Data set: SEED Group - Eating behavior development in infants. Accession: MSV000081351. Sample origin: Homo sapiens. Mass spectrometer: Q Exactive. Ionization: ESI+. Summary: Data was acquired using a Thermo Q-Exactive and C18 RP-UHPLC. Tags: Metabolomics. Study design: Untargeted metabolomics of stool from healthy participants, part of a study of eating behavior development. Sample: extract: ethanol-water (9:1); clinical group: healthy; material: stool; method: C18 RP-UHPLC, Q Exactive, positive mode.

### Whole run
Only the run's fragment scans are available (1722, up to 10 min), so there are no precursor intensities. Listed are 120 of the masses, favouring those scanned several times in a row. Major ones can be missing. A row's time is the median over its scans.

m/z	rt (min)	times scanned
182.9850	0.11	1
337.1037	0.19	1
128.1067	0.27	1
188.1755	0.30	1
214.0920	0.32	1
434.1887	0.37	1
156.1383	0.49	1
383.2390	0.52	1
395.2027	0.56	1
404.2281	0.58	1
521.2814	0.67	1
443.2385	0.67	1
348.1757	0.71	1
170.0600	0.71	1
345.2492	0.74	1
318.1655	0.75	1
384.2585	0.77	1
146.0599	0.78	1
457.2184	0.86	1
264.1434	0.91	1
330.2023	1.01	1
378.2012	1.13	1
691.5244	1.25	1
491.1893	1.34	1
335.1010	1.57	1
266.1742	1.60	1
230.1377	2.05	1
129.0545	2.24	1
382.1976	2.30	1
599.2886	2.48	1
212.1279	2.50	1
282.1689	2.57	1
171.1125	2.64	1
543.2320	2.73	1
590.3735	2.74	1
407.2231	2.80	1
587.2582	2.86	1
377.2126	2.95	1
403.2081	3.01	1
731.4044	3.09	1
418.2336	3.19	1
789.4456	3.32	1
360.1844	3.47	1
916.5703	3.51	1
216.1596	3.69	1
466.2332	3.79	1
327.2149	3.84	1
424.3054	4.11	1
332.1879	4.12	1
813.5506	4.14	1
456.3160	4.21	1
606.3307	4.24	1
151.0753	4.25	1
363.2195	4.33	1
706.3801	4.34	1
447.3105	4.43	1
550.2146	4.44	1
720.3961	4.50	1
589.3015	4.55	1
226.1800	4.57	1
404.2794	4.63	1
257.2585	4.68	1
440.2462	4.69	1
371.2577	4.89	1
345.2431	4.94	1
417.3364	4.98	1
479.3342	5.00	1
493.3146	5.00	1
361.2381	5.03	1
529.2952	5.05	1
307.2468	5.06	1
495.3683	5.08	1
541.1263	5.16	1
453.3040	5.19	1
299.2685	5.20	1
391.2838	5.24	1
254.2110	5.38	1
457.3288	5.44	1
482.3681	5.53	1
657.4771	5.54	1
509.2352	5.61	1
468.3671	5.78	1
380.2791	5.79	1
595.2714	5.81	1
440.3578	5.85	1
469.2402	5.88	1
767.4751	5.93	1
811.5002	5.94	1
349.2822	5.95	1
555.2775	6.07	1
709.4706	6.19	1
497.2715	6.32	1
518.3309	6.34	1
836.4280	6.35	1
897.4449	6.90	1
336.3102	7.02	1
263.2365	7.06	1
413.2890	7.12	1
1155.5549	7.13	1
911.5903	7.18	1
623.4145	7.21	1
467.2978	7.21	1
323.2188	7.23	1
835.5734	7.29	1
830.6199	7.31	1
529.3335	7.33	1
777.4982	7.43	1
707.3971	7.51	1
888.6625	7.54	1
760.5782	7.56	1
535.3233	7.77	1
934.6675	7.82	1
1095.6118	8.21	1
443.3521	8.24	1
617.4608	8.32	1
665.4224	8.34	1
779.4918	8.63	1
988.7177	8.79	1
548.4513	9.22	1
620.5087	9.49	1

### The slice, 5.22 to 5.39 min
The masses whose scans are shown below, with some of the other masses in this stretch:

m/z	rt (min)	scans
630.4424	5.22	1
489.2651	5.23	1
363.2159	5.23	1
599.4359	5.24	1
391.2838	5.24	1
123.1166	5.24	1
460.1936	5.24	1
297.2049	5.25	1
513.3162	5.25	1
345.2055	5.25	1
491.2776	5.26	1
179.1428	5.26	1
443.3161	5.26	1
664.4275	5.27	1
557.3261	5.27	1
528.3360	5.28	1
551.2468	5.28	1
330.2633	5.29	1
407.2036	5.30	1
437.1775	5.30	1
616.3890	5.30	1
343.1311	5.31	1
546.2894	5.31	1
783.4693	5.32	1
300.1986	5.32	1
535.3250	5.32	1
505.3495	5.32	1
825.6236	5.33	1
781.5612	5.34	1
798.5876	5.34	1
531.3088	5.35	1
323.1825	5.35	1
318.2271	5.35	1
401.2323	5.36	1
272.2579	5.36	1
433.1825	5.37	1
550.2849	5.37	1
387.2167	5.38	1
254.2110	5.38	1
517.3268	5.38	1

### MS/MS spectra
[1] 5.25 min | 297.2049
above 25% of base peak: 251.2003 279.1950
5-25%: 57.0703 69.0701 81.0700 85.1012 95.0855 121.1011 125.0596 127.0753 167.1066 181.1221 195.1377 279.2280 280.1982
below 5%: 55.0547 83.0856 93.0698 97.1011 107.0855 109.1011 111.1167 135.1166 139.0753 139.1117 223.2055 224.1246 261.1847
The ion is C17H29O4+.
Fragment ions: m/z 279.1950 C17H27O3+ (H2O lost); m/z 261.1847 C17H25O2+ (2 H2O lost); m/z 251.2003 C16H27O2+ (CH2O2 lost); m/z 195.1377 C12H19O2+ (C5H10O2 lost); m/z 181.1221 C11H17O2+ (C6H12O2 lost); m/z 167.1066 C10H15O2+ (C7H14O2 lost); m/z 127.0753 C7H11O2+ (C10H18O2 lost); m/z 125.0596 C7H9O2+ (C10H20O2 lost); m/z 121.1011 C9H13+ (C8H16O4 lost); m/z 95.0855 C7H11+; m/z 93.0698 C7H9+; m/z 85.1012 C6H13+; m/z 83.0856 C6H11+; m/z 81.0700 C6H9+; m/z 69.0701 C5H9+; m/z 57.0703 C4H9+

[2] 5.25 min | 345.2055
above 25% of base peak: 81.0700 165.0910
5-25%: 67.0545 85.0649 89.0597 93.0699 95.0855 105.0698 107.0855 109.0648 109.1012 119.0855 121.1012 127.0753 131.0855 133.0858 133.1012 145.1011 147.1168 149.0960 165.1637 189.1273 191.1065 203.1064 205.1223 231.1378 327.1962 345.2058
The ion is C21H29O4+.
Fragment ions: m/z 345.2058 C21H29O4+ (precursor); m/z 327.1962 C21H27O3+ (H2O lost); m/z 231.1378 C15H19O2+ (C6H10O2 lost); m/z 205.1223 C13H17O2+ (C8H12O2 lost); m/z 203.1064 C13H15O2+ (C8H14O2 lost); m/z 191.1065 C12H15O2+ (C9H14O2 lost); m/z 189.1273 C13H17O+ (C8H12O3 lost); m/z 165.1637 C12H21+ (C9H8O4 lost); m/z 165.0910 C10H13O2+ (C11H16O2 lost); m/z 149.0960 C10H13O+ (C11H16O3 lost); m/z 147.1168 C11H15+ (C10H14O4 lost); m/z 145.1011 C11H13+; m/z 131.0855 C10H11+; m/z 127.0753 C7H11O2+; m/z 121.1012 C9H13+; m/z 119.0855 C9H11+; m/z 109.1012 C8H13+; m/z 109.0648 C7H9O+; m/z 107.0855 C8H11+; m/z 105.0698 C8H9+; m/z 95.0855 C7H11+; m/z 93.0699 C7H9+; m/z 85.0649 C5H9O+; m/z 81.0700 C6H9+; m/z 67.0545 C5H7+

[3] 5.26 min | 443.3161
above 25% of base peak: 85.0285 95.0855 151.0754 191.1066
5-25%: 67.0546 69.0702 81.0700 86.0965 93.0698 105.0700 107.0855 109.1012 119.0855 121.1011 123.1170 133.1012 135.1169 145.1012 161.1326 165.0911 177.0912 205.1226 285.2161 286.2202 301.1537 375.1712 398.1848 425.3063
Level 4: C28H43O4+.
Fragment ions: m/z 425.3063 C28H41O3+ (H2O lost); m/z 205.1226 C13H17O2+; m/z 191.1066 C12H15O2+; m/z 177.0912 C11H13O2+; m/z 165.0911 C10H13O2+; m/z 161.1326 C12H17+; m/z 151.0754 C9H11O2+; m/z 145.1012 C11H13+; m/z 135.1169 C10H15+; m/z 123.1170 C9H15+; m/z 121.1011 C9H13+; m/z 119.0855 C9H11+; m/z 109.1012 C8H13+; m/z 107.0855 C8H11+; m/z 105.0700 C8H9+; m/z 95.0855 C7H11+; m/z 93.0698 C7H9+; m/z 85.0285 C4H5O2+; m/z 81.0700 C6H9+; m/z 69.0702 C5H9+; m/z 67.0546 C5H7+

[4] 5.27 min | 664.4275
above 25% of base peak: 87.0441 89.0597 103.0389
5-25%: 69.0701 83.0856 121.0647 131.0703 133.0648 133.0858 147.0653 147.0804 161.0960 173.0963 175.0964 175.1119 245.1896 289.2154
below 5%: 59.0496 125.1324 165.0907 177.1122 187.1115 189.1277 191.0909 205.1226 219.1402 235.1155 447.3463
Likely formula C33H58O12 ([M+NH4]+, ion C33H62NO12+).
Fragment ions: m/z 289.2154 C19H29O2+; m/z 245.1896 C17H25O+; m/z 175.1119 C12H15O+; m/z 175.0964 C8H15O4+; m/z 173.0963 C12H13O+; m/z 161.0960 C11H13O+; m/z 147.0804 C10H11O+; m/z 147.0653 C6H11O4+; m/z 133.0648 C9H9O+; m/z 131.0703 C6H11O3+; m/z 121.0647 C8H9O+; m/z 103.0389 C4H7O3+; m/z 89.0597 C4H9O2+; m/z 87.0441 C4H7O2+; m/z 83.0856 C6H11+; m/z 69.0701 C5H9+; m/z 59.0496 C3H7O+

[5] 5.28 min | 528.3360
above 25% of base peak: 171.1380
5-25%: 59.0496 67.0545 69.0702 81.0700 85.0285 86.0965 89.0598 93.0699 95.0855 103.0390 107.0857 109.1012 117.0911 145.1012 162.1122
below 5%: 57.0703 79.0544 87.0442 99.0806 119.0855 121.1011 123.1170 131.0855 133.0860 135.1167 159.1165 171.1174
Ion formula probably C24H50NO11+. Another ion of the same compound would help confirm this.
Fragment ions: m/z 171.1380 C10H19O2+; m/z 162.1122 C7H16NO3+; m/z 145.1012 C11H13+; m/z 123.1170 C9H15+; m/z 121.1011 C9H13+; m/z 119.0855 C9H11+; m/z 117.0911 C6H13O2+; m/z 109.1012 C8H13+; m/z 107.0857 C8H11+; m/z 103.0390 C4H7O3+; m/z 99.0806 C6H11O+; m/z 95.0855 C7H11+; m/z 93.0699 C7H9+; m/z 89.0598 C4H9O2+; m/z 87.0442 C4H7O2+; m/z 85.0285 C4H5O2+; m/z 81.0700 C6H9+; m/z 79.0544 C6H7+; m/z 69.0702 C5H9+; m/z 67.0545 C5H7+; m/z 59.0496 C3H7O+; m/z 57.0703 C4H9+

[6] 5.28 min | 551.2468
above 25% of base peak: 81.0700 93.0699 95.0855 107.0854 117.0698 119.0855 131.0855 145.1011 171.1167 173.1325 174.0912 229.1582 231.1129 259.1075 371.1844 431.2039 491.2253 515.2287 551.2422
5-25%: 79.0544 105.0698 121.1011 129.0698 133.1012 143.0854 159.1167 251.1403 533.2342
Losses from the precursor: C2H4O2 to 491.2253, C6H12O6 to 371.1844. Low-mass fragments fit 173.1325 C13H17+, 171.1167 C13H15+, 159.1167 C12H15+, 145.1011 C11H13+, 143.0854 C11H11+, 131.0855 C10H11+, 129.0698 C10H9+, 121.1011 C9H13+, 119.0855 C9H11+, 117.0698 C9H9+, 107.0854 C8H11+, 105.0698 C8H9+, 95.0855 C7H11+, 93.0699 C7H9+, 81.0700 C6H9+, 79.0544 C6H7+. Tentative formulas, best first: C27H36N4NaO7+ 0.08. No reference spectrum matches.

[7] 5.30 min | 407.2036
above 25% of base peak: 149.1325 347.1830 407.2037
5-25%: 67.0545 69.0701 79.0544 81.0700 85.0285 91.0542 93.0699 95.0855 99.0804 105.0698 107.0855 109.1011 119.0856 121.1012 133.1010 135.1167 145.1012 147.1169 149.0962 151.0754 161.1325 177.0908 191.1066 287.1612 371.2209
Losses from the precursor: C2H4O2 to 347.1830. Low-mass fragments fit 161.1325 C12H17+, 149.1325 C11H17+, 149.0962 C10H13O+, 147.1169 C11H15+, 145.1012 C11H13+, 135.1167 C10H15+, 121.1012 C9H13+, 119.0856 C9H11+, 109.1011 C8H13+, 107.0855 C8H11+, 105.0698 C8H9+, 99.0804 C6H11O+, 95.0855 C7H11+, 93.0699 C7H9+, 91.0542 C7H7+, 85.0285 C4H5O2+, 81.0700 C6H9+, 79.0544 C6H7+, 69.0701 C5H9+, 67.0545 C5H7+. No confident formula. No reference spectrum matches.

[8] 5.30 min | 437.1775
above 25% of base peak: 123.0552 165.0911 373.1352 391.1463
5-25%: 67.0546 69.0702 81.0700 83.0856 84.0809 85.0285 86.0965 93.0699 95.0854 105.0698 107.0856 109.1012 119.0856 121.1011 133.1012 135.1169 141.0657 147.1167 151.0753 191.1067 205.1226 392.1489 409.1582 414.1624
Low-mass fragments fit 147.1167 C11H15+, 141.0657 C6H9N2O2+, 135.1169 C10H15+, 123.0552 C6H7N2O+, 121.1011 C9H13+, 119.0856 C9H11+, 109.1012 C8H13+, 107.0856 C8H11+, 105.0698 C8H9+, 95.0854 C7H11+, 93.0699 C7H9+, 86.0965 C5H12N+, 85.0285 C4H5O2+, 84.0809 C5H10N+, 83.0856 C6H11+, 81.0700 C6H9+, 69.0702 C5H9+, 67.0546 C5H7+. No confident formula. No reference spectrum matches.

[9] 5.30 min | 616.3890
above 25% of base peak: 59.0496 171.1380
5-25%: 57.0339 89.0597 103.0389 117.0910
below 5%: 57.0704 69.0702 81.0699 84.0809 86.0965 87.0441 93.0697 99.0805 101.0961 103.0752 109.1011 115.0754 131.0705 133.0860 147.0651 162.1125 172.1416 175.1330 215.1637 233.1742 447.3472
[M+NH4]+ of C28H54O13, probably CCCCCCCC(=O)OCCOCCOCCOCCOCCOCCOCCOCCOCCOCC(=O)O.
Candidates for C28H54O13 [M+NH4]+, with the chance of each: 74% CCCCCCCC(=O)OCCOCCOCCOCCOCCOCCOCCOCCOCCOCC(=O)O; 4% CCCCC(CC)C(=O)OCCOCCOCCOCCOCCOCCOCCOCCOCCOCC(=O)O; 22% none of these
Fragment ions: m/z 175.1330 C9H19O3+; m/z 171.1380 C10H19O2+; m/z 117.0910 C6H13O2+; m/z 103.0389 C4H7O3+; m/z 89.0597 C4H9O2+; m/z 87.0441 C4H7O2+; m/z 59.0496 C3H7O+; m/z 57.0339 C3H5O+

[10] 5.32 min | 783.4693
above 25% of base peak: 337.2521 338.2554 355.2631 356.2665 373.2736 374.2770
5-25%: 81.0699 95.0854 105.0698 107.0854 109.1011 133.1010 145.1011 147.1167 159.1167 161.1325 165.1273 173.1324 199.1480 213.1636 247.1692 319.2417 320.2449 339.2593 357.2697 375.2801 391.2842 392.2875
Ion formula probably C36H72NaO16+. Another ion of the same compound would help confirm this.

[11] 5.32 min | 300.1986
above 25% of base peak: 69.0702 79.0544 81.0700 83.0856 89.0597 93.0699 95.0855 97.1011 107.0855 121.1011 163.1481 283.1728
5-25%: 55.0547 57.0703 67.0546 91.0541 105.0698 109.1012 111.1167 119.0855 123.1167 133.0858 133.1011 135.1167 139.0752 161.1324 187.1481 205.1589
The ion is C16H30NO2S+.
Fragment ions: m/z 283.1728 C16H27O2S+ (NH3 lost); m/z 205.1589 C14H21O+; m/z 187.1481 C14H19+; m/z 163.1481 C12H19+ (C4H11NO2S lost); m/z 161.1324 C12H17+; m/z 139.0752 C8H11O2+ (C8H19NS lost); m/z 135.1167 C10H15+ (C6H15NO2S lost); m/z 123.1167 C9H15+ (C7H15NO2S lost); m/z 121.1011 C9H13+ (C7H17NO2S lost); m/z 119.0855 C9H11+; m/z 111.1167 C8H15+ (C8H15NO2S lost); m/z 109.1012 C8H13+ (C8H17NO2S lost); m/z 107.0855 C8H11+ (C8H19NO2S lost); m/z 105.0698 C8H9+; m/z 97.1011 C7H13+; m/z 95.0855 C7H11+; m/z 93.0699 C7H9+; m/z 91.0541 C7H7+; m/z 83.0856 C6H11+; m/z 81.0700 C6H9+; m/z 79.0544 C6H7+; m/z 69.0702 C5H9+; m/z 67.0546 C5H7+; m/z 57.0703 C4H9+; m/z 55.0547 C4H7+

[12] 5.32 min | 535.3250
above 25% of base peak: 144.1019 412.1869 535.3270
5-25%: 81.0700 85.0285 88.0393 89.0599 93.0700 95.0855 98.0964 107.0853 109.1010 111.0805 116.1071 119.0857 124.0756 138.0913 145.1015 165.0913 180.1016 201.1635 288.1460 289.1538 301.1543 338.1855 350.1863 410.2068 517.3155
Losses from the precursor: H2O to 517.3155. Low-mass fragments fit 145.1015 C11H13+, 144.1019 C7H14NO2+, 138.0913 C8H12NO+, 124.0756 C7H10NO+, 119.0857 C9H11+, 116.1071 C6H14NO+, 111.0805 C7H11O+, 109.1010 C8H13+, 107.0853 C8H11+, 98.0964 C6H12N+, 95.0855 C7H11+, 93.0700 C7H9+, 89.0599 C4H9O2+, 88.0393 C3H6NO2+, 85.0285 C4H5O2+, 81.0700 C6H9+. Often a marker: 89.0599 (polyethylene glycol unit); isomers are possible. No confident formula. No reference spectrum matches.

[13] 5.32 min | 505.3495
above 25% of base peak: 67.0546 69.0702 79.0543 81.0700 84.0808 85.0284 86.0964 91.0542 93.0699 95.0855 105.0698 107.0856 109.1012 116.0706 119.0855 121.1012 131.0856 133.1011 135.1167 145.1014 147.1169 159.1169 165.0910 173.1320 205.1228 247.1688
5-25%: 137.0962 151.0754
Low-mass fragments fit 173.1320 C13H17+, 159.1169 C12H15+, 147.1169 C11H15+, 145.1014 C11H13+, 137.0962 C9H13O+, 135.1167 C10H15+, 131.0856 C10H11+, 121.1012 C9H13+, 119.0855 C9H11+, 116.0706 C5H10NO2+, 109.1012 C8H13+, 107.0856 C8H11+, 105.0698 C8H9+, 95.0855 C7H11+, 93.0699 C7H9+, 91.0542 C7H7+, 86.0964 C5H12N+, 85.0284 C4H5O2+, 84.0808 C5H10N+, 81.0700 C6H9+, 79.0543 C6H7+, 69.0702 C5H9+, 67.0546 C5H7+. Often a marker: 91.0542 (benzyl or tropylium), 86.0964 (leucine or isoleucine immonium), 84.0808 (lysine or pipecolate immonium); isomers are possible. No confident formula. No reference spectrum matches.

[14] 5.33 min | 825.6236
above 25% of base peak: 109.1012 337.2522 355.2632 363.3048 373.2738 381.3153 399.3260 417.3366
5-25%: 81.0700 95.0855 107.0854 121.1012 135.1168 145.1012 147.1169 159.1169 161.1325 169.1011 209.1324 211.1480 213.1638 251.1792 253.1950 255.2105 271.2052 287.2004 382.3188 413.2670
Low-mass fragments fit 169.1011 C13H13+, 161.1325 C12H17+, 159.1169 C12H15+, 147.1169 C11H15+, 145.1012 C11H13+, 135.1168 C10H15+, 121.1012 C9H13+, 109.1012 C8H13+, 107.0854 C8H11+, 95.0855 C7H11+, 81.0700 C6H9+. No confident formula. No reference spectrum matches.

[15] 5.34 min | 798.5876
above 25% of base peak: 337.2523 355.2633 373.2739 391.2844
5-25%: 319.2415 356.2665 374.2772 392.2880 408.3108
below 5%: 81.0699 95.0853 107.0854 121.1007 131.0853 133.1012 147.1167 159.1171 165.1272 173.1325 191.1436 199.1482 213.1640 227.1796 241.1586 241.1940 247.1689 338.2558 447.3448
Ion formula probably C48H80NO8+. Another ion of the same compound would help confirm this.
Fragment ions: m/z 408.3108 C24H42NO4+; m/z 391.2844 C24H39O4+; m/z 373.2739 C24H37O3+; m/z 355.2633 C24H35O2+; m/z 337.2523 C24H33O+; m/z 319.2415 C24H31+; m/z 159.1171 C12H15+

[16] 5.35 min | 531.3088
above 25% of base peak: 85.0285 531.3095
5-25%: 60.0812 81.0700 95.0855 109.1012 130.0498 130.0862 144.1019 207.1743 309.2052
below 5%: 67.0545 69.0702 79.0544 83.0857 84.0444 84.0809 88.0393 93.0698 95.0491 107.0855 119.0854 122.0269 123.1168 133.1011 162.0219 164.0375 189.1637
Tentative formulas, best first: C26H47N2O7S+ 0.56. Under C26H47N2O7S+: assigned product ions: 309.2052 C18H29O4+, 207.1743 C14H23O+, 189.1637 C14H21+, 144.1019 C7H14NO2+, 130.0862 C6H12NO2+, 130.0498 C5H8NO3+, 122.0269 C3H8NO2S+, 109.1012 C8H13+, 95.0855 C7H11+, 95.0491 C6H7O+, 85.0285 C4H5O2+, 81.0700 C6H9+, 67.0545 C5H7+, 60.0812 C3H10N+. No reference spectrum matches.

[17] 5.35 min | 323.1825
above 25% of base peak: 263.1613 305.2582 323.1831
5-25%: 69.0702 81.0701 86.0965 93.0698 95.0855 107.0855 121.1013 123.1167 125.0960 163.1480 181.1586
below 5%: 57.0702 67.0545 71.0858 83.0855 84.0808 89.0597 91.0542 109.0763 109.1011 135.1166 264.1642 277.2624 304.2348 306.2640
Losses from the precursor: C2H4O2 to 263.1613. Low-mass fragments fit 163.1480 C12H19+, 135.1166 C10H15+, 125.0960 C8H13O+, 123.1167 C9H15+, 121.1013 C9H13+, 109.1011 C8H13+, 107.0855 C8H11+, 95.0855 C7H11+, 93.0698 C7H9+, 89.0597 C4H9O2+, 86.0965 C5H12N+, 84.0808 C5H10N+, 83.0855 C6H11+, 81.0701 C6H9+, 71.0858 C5H11+, 69.0702 C5H9+, 67.0545 C5H7+. No confident formula. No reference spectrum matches.

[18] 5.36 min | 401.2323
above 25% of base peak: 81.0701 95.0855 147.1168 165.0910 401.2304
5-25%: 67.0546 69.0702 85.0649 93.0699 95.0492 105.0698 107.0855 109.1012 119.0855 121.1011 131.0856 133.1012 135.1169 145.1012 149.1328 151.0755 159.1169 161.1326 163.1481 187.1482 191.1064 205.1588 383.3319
Low-mass fragments fit 163.1481 C12H19+, 161.1326 C12H17+, 159.1169 C12H15+, 149.1328 C11H17+, 147.1168 C11H15+, 145.1012 C11H13+, 135.1169 C10H15+, 131.0856 C10H11+, 121.1011 C9H13+, 119.0855 C9H11+, 109.1012 C8H13+, 107.0855 C8H11+, 105.0698 C8H9+, 95.0855 C7H11+, 95.0492 C6H7O+, 93.0699 C7H9+, 85.0649 C5H9O+, 81.0701 C6H9+, 69.0702 C5H9+, 67.0546 C5H7+. No confident formula. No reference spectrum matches.

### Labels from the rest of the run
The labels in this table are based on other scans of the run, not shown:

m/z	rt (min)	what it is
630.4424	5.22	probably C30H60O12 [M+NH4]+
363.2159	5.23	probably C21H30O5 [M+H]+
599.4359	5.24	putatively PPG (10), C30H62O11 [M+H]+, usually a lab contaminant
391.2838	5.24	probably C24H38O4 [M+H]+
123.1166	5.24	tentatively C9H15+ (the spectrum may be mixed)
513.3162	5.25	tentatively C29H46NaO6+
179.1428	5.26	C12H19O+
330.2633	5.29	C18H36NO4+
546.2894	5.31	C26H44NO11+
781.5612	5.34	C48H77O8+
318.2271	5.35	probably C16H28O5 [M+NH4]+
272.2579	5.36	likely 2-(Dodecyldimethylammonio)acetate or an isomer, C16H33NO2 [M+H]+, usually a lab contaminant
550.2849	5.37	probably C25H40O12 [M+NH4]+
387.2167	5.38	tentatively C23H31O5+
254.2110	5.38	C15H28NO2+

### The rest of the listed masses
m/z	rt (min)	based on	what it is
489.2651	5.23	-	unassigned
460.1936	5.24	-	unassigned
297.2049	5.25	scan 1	C17H29O4+
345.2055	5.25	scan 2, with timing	probably [M+H-H2O]+ of the molecule that gives 363.2159 (C21H30O5)
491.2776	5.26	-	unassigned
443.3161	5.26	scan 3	C28H43O4+
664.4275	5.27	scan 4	probably C33H58O12 [M+NH4]+
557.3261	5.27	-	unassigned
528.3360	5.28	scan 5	tentatively C24H50NO11+
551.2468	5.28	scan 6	unassigned
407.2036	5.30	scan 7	unassigned
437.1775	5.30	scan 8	unassigned
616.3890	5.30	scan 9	likely CCCCCCCC(=O)OCCOCCOCCOCCOCCOCCOCCOCCOCCOCC(=O)O, C28H54O13 [M+NH4]+, usually a lab contaminant
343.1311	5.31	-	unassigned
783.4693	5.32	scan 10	tentatively C36H72NaO16+
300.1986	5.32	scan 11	C16H30NO2S+
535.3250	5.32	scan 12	unassigned
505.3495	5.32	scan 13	unassigned
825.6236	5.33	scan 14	unassigned
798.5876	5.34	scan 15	tentatively C48H80NO8+
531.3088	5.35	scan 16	unassigned
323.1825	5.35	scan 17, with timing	probably [M+Na]+ of the molecule that gives 318.2271 (C16H28O5)
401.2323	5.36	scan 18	unassigned
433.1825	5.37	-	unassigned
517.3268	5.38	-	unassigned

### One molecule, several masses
- At 5.23 min, 2 masses probably come from one molecule, C21H30O5: 363.2159 [M+H]+ and 345.2055 [M+H-H2O]+.
- At 5.35 min, 2 masses probably come from one molecule, C16H28O5: 318.2271 [M+NH4]+ and 323.1825 [M+Na]+.